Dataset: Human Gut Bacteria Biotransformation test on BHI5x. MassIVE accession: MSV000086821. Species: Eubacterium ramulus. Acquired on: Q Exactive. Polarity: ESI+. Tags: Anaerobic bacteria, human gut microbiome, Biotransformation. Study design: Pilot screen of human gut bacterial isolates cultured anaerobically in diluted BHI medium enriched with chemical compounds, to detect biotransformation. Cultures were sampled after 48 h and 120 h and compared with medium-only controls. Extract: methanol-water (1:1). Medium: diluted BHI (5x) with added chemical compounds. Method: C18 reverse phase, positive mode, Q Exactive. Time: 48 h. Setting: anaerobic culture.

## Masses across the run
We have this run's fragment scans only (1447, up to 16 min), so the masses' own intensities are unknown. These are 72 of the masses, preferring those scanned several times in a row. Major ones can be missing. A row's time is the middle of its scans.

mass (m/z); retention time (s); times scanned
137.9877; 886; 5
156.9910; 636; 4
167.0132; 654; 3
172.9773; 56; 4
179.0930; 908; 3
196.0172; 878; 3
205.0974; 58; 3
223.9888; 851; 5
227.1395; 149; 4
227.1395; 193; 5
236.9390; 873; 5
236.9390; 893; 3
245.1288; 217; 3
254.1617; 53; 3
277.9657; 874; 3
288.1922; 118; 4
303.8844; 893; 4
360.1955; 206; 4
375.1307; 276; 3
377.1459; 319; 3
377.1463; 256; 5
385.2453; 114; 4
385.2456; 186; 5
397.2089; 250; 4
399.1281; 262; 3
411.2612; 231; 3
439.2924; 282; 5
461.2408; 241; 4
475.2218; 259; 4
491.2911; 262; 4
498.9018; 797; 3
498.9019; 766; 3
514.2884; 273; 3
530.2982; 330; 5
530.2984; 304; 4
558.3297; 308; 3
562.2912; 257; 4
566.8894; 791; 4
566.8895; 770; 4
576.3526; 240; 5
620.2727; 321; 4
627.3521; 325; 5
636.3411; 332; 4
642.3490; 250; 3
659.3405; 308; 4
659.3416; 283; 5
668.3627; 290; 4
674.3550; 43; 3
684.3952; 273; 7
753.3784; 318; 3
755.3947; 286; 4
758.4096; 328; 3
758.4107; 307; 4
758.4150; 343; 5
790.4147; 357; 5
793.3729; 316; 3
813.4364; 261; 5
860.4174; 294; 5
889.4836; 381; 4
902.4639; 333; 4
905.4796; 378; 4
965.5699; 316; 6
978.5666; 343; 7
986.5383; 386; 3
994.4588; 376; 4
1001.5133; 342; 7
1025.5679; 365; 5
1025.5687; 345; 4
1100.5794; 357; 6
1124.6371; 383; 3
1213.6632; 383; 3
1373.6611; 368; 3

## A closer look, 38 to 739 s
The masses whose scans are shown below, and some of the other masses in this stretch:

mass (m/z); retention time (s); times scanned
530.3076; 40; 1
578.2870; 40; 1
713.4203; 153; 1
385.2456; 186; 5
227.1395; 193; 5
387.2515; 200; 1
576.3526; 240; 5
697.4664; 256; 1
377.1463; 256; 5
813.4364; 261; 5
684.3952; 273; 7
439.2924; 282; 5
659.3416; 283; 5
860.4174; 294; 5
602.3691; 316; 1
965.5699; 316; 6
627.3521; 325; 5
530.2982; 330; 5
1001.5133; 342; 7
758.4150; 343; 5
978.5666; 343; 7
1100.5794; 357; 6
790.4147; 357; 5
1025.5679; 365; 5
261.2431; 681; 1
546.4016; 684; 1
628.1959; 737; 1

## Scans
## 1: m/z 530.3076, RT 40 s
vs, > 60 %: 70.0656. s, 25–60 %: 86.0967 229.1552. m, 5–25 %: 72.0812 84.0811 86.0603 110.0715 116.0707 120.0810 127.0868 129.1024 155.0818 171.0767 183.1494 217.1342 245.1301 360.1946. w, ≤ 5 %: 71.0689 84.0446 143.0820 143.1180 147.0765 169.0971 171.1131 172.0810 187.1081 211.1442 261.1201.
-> By mass alone: 171.0767 C7H11N2O3+, 155.0818 C7H11N2O2+, 129.1024 C6H13N2O+, 127.0868 C6H11N2O+, 120.0810 C8H10N+, 116.0707 C5H10NO2+, 110.0715 C5H8N3+, 86.0967 C5H12N+, 86.0603 C4H8NO+, 84.0811 C5H10N+, 72.0812 C4H10N+, 70.0656 C4H8N+. Tentative formulas, best first: C25H44N3O9+, score 0.16. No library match.

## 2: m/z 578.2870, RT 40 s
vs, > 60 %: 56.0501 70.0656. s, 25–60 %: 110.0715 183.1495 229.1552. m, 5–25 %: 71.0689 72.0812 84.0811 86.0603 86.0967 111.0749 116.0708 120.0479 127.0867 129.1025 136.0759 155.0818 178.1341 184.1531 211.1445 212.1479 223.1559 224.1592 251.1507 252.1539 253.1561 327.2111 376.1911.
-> Best ion formula, uncertain: C24H44N5O9S+. The call may need more than this one scan.
Peak formulas, by exact mass:
376.1911 C16H30N3O5S+
327.2111 C17H31N2O2S+
253.1561 C13H21N2O3+
252.1539 C13H22N3S+
251.1507 C12H19N4O2+
229.1552 C11H21N2O3+
223.1559 C11H19N4O+
212.1479 C12H22NS+
211.1445 C11H19N2O2+
183.1495 C10H19N2O+
178.1341 C10H16N3+
155.0818 C7H11N2O2+
136.0759 C8H10NO+
129.1025 C6H13N2O+
127.0867 C6H11N2O+
120.0479 C4H10NOS+
116.0708 C5H10NO2+
110.0715 C5H8N3+
86.0967 C5H12N+
86.0603 C4H8NO+
84.0811 C5H10N+
72.0812 C4H10N+
70.0656 C4H8N+
56.0501 C3H6N+

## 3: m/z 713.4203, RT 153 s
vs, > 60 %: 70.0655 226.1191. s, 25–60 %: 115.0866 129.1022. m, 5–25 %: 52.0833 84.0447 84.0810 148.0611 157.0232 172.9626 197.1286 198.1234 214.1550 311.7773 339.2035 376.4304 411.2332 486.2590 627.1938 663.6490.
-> C32H57N8O10+; most likely C32H56N8O10 as [M+H]+. No structure assigned. Likely class: Carboxylic acids and derivatives.
Peak formulas, by exact mass:
486.2590 C23H38N2O9+•
339.2035 C16H27N4O4+
226.1191 C10H16N3O3+
214.1550 C10H20N3O2+
198.1234 C9H16N3O2+
197.1286 C10H17N2O2+
129.1022 C6H13N2O+
115.0866 C5H11N2O+
84.0810 C5H10N+
84.0447 C4H6NO+
70.0655 C4H8N+

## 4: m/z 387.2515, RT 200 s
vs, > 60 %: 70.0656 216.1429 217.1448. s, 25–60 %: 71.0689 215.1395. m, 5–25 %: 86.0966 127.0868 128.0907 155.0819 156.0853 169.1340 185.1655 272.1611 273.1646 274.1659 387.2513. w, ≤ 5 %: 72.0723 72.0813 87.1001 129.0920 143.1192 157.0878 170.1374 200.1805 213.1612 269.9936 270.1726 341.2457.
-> By mass alone: 169.1340 C9H17N2O+, 155.0819 C7H11N2O2+, 127.0868 C6H11N2O+, 86.0966 C5H12N+, 70.0656 C4H8N+. No formula scored well. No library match.

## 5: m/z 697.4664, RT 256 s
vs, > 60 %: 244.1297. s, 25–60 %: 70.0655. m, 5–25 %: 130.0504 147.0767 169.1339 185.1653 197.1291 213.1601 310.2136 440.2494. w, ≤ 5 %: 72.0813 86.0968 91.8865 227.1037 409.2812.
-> By mass alone: 169.1339 C9H17N2O+, 147.0767 C5H11N2O3+, 130.0504 C5H8NO3+, 70.0655 C4H8N+. No formula scored well. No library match.

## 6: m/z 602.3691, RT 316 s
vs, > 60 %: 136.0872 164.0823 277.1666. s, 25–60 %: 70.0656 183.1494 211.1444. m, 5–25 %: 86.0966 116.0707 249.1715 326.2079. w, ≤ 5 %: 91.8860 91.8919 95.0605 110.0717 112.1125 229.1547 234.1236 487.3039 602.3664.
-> By mass alone: 136.0872 C7H10N3+, 116.0707 C5H10NO2+, 86.0966 C5H12N+, 70.0656 C4H8N+. No formula scored well. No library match.

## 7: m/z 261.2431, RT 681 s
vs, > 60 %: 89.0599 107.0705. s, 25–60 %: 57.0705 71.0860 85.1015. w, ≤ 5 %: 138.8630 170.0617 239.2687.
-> [M+H]+ of C15H32O3; probably 2-(2-undecoxyethoxy)ethanol, CCCCCCCCCCCOCCOCCO or a near isomer. Likely class: Organooxygen compounds.
Peak formulas, by exact mass:
107.0705 C4H11O3+
85.1015 C6H13+
71.0860 C5H11+
57.0705 C4H9+

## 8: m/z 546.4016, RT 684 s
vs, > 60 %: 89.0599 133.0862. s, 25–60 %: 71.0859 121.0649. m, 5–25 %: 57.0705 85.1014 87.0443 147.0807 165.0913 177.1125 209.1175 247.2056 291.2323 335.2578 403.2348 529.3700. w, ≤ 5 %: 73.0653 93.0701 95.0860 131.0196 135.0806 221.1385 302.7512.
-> [M+NH4]+ of C29H52O8; a weak lead is CCCCCCCCCc1ccc(OCCOCCOCCOCCOCCOCCOCCO)cc1 or something close to it. Likely class: Benzene and substituted derivatives.
Peak formulas, by exact mass:
291.2323 C19H31O2+
247.2056 C17H27O+
209.1175 C12H17O3+
165.0913 C10H13O2+
147.0807 C10H11O+
121.0649 C8H9O+
93.0701 C7H9+
87.0443 C4H7O2+
85.1014 C6H13+
71.0859 C5H11+
57.0705 C4H9+
Structure candidates for C29H52O8 [M+NH4]+, most likely first:
CCCCCCCCCc1ccc(OCCOCCOCCOCCOCCOCCOCCO)cc1 22%
CCCCCCC(C)(C)c1ccc(OCCOCCOCCOCCOCCOCCOCCO)cc1 18%
none of these 60%

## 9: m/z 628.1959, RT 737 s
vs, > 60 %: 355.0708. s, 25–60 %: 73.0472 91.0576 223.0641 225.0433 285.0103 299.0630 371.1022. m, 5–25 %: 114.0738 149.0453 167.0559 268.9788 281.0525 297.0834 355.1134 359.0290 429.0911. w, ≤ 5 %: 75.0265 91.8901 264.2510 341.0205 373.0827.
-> Likely siloxane background ion.

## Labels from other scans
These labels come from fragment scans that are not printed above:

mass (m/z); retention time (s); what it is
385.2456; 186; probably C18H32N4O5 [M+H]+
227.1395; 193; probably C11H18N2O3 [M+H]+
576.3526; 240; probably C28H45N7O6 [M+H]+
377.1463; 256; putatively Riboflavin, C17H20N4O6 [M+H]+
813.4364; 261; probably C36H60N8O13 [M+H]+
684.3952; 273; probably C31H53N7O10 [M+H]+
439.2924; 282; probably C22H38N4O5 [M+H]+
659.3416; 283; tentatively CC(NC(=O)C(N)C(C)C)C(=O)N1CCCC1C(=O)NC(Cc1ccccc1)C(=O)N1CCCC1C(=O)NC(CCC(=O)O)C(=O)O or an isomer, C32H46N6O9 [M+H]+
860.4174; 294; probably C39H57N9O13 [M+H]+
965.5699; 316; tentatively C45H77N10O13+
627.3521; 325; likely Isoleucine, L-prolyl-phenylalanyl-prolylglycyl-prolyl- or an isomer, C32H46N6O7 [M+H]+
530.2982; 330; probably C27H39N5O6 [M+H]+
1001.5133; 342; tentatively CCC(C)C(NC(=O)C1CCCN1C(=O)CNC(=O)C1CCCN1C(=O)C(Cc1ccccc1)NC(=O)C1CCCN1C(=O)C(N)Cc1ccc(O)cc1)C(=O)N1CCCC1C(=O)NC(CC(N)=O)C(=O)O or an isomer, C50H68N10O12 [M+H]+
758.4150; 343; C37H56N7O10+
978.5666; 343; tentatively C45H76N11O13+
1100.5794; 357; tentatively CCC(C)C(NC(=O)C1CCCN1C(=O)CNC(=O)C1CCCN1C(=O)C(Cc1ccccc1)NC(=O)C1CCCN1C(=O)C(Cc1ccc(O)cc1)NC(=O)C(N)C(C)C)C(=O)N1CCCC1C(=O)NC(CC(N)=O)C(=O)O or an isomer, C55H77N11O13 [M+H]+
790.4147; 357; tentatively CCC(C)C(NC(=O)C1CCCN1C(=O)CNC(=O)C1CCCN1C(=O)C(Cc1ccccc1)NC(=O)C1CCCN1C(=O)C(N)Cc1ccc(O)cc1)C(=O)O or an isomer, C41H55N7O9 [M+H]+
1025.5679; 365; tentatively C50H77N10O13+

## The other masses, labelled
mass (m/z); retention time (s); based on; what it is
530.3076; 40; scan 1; unlabelled
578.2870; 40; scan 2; tentatively C24H44N5O9S+
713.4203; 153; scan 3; probably C32H56N8O10 [M+H]+
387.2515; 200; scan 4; unlabelled
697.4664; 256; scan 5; unlabelled
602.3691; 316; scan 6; unlabelled
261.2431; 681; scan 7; likely 2-(2-undecoxyethoxy)ethanol or an isomer, C15H32O3 [M+H]+, usually a lab contaminant
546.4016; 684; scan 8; tentatively CCCCCCCCCc1ccc(OCCOCCOCCOCCOCCOCCOCCO)cc1 or an isomer, C29H52O8 [M+NH4]+, usually a lab contaminant
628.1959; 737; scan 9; probably a siloxane background ion